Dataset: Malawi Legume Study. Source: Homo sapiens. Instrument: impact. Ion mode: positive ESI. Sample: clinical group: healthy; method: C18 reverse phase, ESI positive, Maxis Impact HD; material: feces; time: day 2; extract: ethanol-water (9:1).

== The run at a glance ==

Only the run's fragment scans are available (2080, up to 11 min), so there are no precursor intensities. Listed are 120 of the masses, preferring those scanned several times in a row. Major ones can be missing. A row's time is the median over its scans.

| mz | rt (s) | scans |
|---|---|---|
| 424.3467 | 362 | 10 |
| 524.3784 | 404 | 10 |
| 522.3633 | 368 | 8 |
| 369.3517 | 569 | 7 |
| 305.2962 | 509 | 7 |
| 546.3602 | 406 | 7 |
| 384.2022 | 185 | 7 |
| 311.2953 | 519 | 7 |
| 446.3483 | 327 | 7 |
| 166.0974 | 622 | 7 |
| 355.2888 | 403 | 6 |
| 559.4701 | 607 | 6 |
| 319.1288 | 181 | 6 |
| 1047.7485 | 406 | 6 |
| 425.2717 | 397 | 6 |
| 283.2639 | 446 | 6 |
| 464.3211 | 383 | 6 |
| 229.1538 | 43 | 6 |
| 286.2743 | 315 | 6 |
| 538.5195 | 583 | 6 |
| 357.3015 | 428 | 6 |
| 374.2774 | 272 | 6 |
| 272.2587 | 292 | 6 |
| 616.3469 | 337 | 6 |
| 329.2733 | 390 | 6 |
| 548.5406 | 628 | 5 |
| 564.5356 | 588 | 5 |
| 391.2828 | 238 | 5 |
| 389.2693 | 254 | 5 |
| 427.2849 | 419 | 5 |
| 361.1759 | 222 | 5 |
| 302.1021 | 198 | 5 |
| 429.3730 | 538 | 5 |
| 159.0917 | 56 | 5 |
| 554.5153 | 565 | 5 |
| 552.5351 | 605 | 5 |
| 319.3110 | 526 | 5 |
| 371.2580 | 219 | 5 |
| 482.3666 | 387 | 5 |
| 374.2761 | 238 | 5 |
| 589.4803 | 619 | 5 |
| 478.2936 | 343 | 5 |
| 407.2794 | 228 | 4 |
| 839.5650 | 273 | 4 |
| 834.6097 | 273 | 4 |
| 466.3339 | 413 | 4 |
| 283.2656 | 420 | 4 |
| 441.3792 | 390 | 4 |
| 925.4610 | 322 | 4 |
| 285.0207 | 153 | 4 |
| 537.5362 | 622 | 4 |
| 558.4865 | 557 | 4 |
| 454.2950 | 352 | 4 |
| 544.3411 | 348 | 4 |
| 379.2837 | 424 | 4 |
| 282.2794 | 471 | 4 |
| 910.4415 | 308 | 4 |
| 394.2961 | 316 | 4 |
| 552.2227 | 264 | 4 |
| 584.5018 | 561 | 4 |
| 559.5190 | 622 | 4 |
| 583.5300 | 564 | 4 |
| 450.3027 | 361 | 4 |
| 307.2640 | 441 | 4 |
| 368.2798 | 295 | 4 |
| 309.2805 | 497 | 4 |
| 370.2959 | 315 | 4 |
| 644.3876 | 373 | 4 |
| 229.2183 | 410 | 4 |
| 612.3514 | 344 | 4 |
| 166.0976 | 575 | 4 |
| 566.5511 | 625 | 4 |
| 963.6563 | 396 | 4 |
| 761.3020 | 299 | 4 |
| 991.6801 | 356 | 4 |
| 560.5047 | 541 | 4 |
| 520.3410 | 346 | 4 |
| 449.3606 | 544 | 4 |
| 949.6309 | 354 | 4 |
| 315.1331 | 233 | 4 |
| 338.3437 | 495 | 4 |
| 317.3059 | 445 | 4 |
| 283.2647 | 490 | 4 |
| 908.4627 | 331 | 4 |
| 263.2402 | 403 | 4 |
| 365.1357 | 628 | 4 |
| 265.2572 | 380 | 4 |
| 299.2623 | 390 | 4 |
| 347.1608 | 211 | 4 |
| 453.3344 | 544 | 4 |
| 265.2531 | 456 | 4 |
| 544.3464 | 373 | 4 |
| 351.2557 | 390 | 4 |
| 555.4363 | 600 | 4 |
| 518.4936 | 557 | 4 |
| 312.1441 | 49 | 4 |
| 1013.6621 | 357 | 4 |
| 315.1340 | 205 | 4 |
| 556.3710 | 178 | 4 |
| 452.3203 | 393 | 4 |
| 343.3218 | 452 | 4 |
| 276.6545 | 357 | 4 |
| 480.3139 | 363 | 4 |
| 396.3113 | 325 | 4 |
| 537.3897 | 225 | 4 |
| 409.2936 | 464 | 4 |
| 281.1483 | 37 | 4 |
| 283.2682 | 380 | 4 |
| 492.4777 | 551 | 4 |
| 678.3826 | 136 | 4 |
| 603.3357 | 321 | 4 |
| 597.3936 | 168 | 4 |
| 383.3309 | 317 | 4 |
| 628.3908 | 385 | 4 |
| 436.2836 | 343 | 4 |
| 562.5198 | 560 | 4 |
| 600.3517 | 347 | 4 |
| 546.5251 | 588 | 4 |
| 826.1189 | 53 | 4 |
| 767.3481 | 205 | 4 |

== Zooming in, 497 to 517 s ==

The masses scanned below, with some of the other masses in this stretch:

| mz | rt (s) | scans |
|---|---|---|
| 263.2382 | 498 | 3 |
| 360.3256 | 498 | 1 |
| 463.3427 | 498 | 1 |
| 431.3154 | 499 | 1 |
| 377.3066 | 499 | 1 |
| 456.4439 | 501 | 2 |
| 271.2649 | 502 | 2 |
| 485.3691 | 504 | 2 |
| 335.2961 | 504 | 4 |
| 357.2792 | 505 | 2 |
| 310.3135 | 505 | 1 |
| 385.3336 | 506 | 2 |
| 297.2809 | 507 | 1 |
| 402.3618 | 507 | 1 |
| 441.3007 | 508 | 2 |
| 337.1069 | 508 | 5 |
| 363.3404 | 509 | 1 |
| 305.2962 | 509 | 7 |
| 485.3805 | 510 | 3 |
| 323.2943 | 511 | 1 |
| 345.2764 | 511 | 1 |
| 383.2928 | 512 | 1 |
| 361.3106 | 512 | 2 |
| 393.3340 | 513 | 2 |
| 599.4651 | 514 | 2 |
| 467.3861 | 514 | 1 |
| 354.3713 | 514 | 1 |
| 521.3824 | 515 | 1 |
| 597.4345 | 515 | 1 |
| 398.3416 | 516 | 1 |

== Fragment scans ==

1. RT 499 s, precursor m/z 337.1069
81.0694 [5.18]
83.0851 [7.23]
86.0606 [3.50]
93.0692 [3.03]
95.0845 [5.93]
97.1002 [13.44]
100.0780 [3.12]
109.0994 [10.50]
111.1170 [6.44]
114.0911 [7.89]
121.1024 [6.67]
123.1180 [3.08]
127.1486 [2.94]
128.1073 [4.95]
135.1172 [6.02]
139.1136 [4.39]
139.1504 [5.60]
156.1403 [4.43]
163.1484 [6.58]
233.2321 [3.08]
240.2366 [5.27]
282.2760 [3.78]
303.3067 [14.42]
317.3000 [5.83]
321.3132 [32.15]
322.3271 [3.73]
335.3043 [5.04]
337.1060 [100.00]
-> Best ion formula, uncertain: C18H18NaO5+. Another ion of the same compound would help confirm this.

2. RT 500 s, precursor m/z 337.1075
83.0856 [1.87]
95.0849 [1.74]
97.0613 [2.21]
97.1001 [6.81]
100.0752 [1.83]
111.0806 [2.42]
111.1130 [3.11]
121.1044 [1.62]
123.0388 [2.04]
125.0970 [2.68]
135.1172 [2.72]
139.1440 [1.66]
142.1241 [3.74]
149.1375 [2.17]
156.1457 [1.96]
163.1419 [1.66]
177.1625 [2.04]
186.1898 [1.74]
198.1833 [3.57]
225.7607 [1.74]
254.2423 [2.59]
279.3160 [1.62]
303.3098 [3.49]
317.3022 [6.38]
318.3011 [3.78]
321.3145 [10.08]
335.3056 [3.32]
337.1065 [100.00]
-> Best ion formula, uncertain: C18H18NaO5+. This scan alone may not settle the call.

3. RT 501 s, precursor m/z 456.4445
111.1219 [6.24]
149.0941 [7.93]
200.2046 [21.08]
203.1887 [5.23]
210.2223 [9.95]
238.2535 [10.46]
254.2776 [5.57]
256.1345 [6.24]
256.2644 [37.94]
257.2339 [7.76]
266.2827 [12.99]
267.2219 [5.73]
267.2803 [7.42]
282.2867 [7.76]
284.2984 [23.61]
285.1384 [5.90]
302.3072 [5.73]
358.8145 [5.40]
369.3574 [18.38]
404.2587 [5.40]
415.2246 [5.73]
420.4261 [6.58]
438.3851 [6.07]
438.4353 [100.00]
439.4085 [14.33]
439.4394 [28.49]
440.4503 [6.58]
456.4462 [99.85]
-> Probably Cer 28:0;O2, C28H57NO3, as [M+H]+.
Peaks: 210.2223 C14H28N+; 238.2535 C16H32N+; 256.2644 C16H34NO+; 266.2827 C18H36N+; 302.3072 C18H40NO2+; 438.4353 C28H56NO2+ loss of H2O; 456.4462 C28H58NO3+ (precursor)

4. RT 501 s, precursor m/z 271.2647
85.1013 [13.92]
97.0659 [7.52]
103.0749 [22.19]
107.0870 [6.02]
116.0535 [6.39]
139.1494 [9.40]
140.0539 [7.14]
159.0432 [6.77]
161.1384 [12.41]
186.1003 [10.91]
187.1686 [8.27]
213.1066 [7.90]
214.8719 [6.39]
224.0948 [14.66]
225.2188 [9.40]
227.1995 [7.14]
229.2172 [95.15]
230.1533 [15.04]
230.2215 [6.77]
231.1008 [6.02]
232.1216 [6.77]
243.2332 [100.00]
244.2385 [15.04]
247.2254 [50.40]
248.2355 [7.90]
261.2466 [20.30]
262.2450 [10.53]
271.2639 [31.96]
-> Best ion formula, uncertain: C17H35O2+.
Peaks: 85.1013 C6H13+; 97.0659 C6H9O+; 103.0749 C5H11O2+; 107.0870 C8H11+; 139.1494 C10H19+; 187.1686 C11H23O2+ loss of C6H12; 227.1995 C14H27O2+ loss of C3H8; 229.2172 C14H29O2+ loss of C3H6; 243.2332 C15H31O2+ loss of C2H4; 271.2639 C17H35O2+ (precursor)
Possible structures for C17H34O2 [M+H]+ (probability): Isopropyl myristate, CCCCCCCCCCCCCC(=O)OC(C)C (0.47); Ethyl pentadecanoate, CCCCCCCCCCCCCCC(=O)OCC (0.06); something else (0.47)

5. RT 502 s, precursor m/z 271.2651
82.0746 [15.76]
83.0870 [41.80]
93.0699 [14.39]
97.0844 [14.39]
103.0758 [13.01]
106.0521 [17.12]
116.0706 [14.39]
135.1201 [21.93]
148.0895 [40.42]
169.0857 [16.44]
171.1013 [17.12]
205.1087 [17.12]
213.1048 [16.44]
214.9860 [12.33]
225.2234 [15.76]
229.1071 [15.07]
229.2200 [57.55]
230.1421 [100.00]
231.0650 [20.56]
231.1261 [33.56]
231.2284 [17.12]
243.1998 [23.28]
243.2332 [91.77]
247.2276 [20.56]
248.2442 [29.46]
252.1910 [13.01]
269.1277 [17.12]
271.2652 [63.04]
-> Best ion formula, uncertain: C17H35O2+. This scan alone may not settle the call.

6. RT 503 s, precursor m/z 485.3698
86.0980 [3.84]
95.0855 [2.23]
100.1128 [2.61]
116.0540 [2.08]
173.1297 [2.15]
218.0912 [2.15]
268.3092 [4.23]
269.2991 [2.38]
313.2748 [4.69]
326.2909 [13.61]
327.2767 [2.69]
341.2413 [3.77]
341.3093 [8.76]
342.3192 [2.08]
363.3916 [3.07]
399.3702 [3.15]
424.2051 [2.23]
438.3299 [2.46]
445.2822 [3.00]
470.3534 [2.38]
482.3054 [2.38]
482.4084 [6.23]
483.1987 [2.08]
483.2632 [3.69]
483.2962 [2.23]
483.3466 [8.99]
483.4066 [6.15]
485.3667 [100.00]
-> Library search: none. No formula scored well. Precursor loses C3H2O3 to 399.3702. By mass alone: 100.1128 C6H14N+, 86.0980 C5H12N+.

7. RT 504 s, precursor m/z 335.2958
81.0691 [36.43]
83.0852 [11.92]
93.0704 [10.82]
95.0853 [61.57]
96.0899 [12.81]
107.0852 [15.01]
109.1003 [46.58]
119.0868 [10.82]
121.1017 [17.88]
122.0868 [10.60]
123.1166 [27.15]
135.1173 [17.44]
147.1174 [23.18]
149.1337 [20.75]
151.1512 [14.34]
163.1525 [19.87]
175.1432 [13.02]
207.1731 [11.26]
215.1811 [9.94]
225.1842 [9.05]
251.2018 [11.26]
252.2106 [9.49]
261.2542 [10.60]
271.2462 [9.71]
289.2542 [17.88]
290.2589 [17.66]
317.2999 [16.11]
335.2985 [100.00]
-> Tentatively the lipid FA 20:3 ethyl ester (C22H38O2, [M+H]+).
Peaks: 81.0691 C6H9+; 83.0852 C6H11+; 93.0704 C7H9+; 95.0853 C7H11+; 107.0852 C8H11+; 109.1003 C8H13+; 119.0868 C9H11+; 121.1017 C9H13+; 123.1166 C9H15+; 135.1173 C10H15+; 147.1174 C11H15+; 149.1337 C11H17+; 207.1731 C14H23O+; 225.1842 C14H25O2+; 251.2018 C16H27O2+ loss of C6H12; 289.2542 C20H33O+ loss of C2H6O; 335.2985 C22H39O2+ (precursor)

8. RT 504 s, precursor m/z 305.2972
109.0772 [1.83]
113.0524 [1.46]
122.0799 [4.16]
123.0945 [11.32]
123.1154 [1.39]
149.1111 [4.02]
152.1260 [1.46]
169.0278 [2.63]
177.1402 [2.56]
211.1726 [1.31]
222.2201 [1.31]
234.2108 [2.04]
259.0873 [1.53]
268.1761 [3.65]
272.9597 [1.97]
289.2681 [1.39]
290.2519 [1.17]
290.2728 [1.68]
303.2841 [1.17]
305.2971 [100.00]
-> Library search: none. No formula scored well. By mass alone: 109.0772 C6H9N2+.

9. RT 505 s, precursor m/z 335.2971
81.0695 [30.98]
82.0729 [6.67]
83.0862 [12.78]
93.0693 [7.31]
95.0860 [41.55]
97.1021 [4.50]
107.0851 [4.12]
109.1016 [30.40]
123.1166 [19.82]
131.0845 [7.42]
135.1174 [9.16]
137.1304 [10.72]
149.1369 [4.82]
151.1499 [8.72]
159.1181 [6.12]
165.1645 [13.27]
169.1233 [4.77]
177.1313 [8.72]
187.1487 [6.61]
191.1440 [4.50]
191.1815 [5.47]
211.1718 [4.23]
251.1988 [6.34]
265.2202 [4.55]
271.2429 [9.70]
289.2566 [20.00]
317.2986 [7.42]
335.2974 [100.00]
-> Likely formula C22H38O2 ([M+H]+, ion C22H39O2+).
Peaks: 81.0695 C6H9+; 83.0862 C6H11+; 93.0693 C7H9+; 95.0860 C7H11+; 97.1021 C7H13+; 107.0851 C8H11+; 109.1016 C8H13+; 123.1166 C9H15+; 131.0845 C10H11+; 135.1174 C10H15+; 151.1499 C11H19+; 159.1181 C12H15+; 165.1645 C12H21+; 169.1233 C10H17O2+; 191.1440 C13H19O+; 191.1815 C14H23+; 251.1988 C16H27O2+ loss of C6H12; 271.2429 C20H31+; 335.2974 C22H39O2+ (precursor)

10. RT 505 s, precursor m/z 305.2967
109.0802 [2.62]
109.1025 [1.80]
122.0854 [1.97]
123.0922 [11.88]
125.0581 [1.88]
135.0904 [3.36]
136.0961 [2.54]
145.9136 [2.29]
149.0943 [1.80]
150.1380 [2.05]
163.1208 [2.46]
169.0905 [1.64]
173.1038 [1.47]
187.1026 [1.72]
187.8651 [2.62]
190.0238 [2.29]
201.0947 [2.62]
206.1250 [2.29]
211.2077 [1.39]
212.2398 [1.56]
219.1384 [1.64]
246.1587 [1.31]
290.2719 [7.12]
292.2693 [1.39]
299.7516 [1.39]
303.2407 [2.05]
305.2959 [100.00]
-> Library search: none. Candidate ion formulas, none certain: C20H37N2+ 0.15. By mass alone: 123.0922 C7H11N2+, 109.1025 C8H13+.

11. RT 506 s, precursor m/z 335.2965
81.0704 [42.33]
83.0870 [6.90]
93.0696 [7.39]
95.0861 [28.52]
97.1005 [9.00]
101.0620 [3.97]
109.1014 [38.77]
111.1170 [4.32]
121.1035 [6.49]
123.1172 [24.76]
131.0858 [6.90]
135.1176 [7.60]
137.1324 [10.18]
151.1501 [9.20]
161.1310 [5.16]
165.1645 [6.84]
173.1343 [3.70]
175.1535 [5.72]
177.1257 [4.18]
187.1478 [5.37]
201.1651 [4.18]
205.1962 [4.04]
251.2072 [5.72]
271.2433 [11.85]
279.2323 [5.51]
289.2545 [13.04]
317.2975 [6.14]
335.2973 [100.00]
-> Likely formula C22H38O2 ([M+H]+, ion C22H39O2+).
Peaks: 81.0704 C6H9+; 83.0870 C6H11+; 93.0696 C7H9+; 95.0861 C7H11+; 97.1005 C7H13+; 109.1014 C8H13+; 111.1170 C8H15+; 123.1172 C9H15+; 131.0858 C10H11+; 135.1176 C10H15+; 137.1324 C10H17+; 161.1310 C12H17+; 165.1645 C12H21+; 173.1343 C13H17+; 177.1257 C12H17O+; 205.1962 C15H25+; 271.2433 C20H31+; 279.2323 C18H31O2+ loss of C4H8; 289.2545 C20H33O+ loss of C2H6O; 335.2973 C22H39O2+ (precursor)

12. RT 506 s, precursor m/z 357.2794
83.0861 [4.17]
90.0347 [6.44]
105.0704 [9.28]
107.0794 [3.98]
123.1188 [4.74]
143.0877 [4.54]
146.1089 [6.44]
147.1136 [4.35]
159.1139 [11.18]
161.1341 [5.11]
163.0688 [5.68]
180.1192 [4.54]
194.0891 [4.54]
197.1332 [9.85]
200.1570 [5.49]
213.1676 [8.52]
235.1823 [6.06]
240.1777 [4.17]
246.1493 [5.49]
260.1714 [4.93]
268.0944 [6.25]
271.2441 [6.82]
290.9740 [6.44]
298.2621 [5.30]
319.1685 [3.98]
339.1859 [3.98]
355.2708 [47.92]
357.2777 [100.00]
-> Elutes with scan 7, and the two masses fit one molecule, C22H38O2, as [M+H]+ there and [M+Na]+ here. Going by this scan only: Best ion formula, uncertain: C24H37O2+. This scan alone may not settle the call.

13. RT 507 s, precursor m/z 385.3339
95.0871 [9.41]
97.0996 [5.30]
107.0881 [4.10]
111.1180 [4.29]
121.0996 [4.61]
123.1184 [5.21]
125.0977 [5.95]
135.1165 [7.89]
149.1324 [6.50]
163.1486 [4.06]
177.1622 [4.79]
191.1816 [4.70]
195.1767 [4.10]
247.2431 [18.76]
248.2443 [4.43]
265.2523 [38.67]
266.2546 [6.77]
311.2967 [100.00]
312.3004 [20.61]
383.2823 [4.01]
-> Likely formula C23H44O4 ([M+H]+, ion C23H45O4+).
Peaks: 95.0871 C7H11+; 97.0996 C7H13+; 111.1180 C8H15+; 121.0996 C9H13+; 123.1184 C9H15+; 125.0977 C8H13O+; 135.1165 C10H15+; 149.1324 C11H17+; 163.1486 C12H19+; 177.1622 C13H21+; 265.2523 C18H33O+; 311.2967 C20H39O2+ loss of C3H6O2

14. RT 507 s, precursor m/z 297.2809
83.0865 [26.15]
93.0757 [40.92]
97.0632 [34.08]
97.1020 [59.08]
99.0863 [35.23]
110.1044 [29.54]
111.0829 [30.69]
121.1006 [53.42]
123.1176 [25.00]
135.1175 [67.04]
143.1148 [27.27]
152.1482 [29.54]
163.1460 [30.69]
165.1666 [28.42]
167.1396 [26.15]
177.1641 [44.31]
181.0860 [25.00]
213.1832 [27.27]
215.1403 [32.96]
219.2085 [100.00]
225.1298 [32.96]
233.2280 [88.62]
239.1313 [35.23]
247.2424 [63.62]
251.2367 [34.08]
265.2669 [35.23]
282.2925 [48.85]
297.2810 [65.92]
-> Best ion formula, uncertain: C19H37O2+.

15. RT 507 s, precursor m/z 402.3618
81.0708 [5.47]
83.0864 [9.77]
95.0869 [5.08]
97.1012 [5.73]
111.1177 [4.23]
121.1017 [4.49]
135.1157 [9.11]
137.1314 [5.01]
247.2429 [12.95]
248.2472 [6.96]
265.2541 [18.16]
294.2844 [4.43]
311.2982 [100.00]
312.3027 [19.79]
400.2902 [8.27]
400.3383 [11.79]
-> Comes out with scan 13, and the two masses fit one molecule, C23H44O4, as [M+H]+ there and [M+NH4]+ here. The ion is then C23H48NO4+.

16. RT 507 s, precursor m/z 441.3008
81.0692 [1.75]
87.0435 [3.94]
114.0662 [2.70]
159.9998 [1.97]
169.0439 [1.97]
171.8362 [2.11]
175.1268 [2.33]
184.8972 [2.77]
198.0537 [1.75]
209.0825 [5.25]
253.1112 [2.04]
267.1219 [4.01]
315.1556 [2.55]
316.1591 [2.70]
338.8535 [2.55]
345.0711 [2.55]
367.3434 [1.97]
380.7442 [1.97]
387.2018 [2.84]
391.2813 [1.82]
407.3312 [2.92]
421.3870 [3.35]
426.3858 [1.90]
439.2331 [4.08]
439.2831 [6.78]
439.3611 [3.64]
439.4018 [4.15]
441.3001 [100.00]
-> Best ion formula, uncertain: C26H42NaO4+. Another ion of the same compound would help confirm this.

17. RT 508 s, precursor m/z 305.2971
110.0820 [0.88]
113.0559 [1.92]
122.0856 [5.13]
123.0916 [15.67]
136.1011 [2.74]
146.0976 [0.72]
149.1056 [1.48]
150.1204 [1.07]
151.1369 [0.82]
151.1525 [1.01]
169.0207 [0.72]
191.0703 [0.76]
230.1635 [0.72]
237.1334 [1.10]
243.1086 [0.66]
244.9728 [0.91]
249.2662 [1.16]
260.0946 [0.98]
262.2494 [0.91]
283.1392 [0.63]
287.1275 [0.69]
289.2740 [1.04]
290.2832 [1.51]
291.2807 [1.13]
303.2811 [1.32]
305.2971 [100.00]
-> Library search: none. Candidate ion formulas, none certain: C20H37N2+ 0.38.

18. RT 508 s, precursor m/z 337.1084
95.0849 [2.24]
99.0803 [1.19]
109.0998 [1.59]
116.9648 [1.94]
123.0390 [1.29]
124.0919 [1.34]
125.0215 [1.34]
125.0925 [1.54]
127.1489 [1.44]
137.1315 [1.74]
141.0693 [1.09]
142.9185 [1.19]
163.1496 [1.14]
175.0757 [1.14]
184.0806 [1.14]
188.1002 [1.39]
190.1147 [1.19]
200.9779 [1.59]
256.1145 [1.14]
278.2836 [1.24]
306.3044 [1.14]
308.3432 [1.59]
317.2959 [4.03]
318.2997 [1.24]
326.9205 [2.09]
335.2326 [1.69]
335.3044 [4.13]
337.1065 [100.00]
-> Best ion formula, uncertain: C18H18NaO5+. This scan alone may not settle the call.

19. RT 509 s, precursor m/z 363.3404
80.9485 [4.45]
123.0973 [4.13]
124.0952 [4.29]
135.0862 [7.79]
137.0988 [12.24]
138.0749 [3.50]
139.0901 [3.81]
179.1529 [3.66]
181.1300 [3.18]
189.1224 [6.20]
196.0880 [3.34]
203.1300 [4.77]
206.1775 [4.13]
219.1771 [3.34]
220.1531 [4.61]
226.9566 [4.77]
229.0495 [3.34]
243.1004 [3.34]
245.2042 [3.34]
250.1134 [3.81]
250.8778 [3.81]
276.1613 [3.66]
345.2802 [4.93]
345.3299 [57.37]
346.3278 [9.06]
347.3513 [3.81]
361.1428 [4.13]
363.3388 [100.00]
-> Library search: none. Candidate ion formulas, none certain: C23H43N2O+ 0.34. Precursor loses H2O to 345.3299.

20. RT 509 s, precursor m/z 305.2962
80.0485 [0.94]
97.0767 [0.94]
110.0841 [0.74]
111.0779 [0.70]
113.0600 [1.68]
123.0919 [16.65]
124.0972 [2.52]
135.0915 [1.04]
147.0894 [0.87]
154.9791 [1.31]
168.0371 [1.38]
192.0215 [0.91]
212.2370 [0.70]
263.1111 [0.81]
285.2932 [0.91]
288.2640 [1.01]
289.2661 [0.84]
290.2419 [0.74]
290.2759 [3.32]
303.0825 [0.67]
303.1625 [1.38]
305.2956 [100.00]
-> Best ion formula, uncertain: C20H37N2+.
Peaks: 80.0485 C5H6N+; 97.0767 C5H9N2+; 123.0919 C7H11N2+; 135.0915 C8H11N2+; 212.2370 C14H30N+ loss of C6H7N; 289.2661 C19H33N2+ loss of CH4; 305.2956 C20H37N2+ (precursor)

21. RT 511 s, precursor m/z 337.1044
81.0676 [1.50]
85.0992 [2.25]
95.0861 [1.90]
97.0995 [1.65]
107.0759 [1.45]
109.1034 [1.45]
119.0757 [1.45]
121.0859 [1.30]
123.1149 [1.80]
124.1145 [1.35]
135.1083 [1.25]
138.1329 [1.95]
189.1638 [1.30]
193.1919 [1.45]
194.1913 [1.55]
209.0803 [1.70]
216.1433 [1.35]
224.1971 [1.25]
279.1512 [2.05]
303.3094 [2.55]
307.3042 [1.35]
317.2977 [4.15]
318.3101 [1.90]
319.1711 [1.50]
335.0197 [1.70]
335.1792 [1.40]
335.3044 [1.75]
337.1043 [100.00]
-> Best ion formula, uncertain: C18H18NaO5+. This scan alone may not settle the call.

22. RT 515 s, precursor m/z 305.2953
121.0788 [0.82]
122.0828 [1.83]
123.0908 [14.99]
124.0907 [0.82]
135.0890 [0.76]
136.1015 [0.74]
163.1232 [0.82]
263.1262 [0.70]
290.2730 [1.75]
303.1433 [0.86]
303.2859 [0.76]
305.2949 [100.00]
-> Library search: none. Candidate ion formulas, none certain: C20H37N2+ 0.22.

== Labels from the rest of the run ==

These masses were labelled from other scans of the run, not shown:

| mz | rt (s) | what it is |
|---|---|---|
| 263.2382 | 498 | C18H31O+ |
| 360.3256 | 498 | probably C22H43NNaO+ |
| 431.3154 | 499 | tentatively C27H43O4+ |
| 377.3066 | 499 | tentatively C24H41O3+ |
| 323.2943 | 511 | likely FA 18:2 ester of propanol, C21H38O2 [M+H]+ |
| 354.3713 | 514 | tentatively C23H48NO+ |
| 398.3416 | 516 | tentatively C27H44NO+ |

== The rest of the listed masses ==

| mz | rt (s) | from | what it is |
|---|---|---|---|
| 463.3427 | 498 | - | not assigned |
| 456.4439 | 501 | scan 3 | likely Cer 28:0;O2, C28H57NO3 [M+H]+ |
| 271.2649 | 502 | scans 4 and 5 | tentatively C17H35O2+ |
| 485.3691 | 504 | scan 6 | not assigned |
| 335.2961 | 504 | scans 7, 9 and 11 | tentatively FA 20:3 ethyl ester, C22H38O2 [M+H]+ |
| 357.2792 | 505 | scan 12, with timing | tentatively C24H37O2+, though it may just be [M+Na]+ of the molecule that gives 335.2961 (tentatively FA 20:3 ethyl ester) |
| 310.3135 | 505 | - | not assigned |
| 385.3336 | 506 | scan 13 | probably C23H44O4 [M+H]+ |
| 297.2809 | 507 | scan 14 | tentatively C19H37O2+ |
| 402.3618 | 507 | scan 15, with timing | probably [M+NH4]+ of the molecule that gives 385.3336 (C23H44O4) |
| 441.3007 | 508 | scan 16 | tentatively C26H42NaO4+ |
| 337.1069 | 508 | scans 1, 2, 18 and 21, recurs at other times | tentatively C18H18NaO5+ (perhaps background, or a peak's tail) |
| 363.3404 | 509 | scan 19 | not assigned |
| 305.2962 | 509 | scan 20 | tentatively C20H37N2+ |
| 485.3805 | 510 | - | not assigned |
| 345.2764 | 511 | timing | probably [M+Na]+ of the molecule that gives 323.2943 (likely FA 18:2 ester of propanol) |
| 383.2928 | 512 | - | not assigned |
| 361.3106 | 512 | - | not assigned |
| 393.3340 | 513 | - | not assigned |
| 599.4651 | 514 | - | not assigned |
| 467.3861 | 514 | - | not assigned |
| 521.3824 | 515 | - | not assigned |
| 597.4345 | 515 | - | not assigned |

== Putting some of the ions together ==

- At 506 s, 2 masses probably come from one molecule, C23H44O4: 385.3336 [M+H]+ and 402.3618 [M+NH4]+.
- At 511 s, 2 masses probably come from one molecule, likely FA 18:2 ester of propanol (C21H38O2): 323.2943 [M+H]+ and 345.2764 [M+Na]+.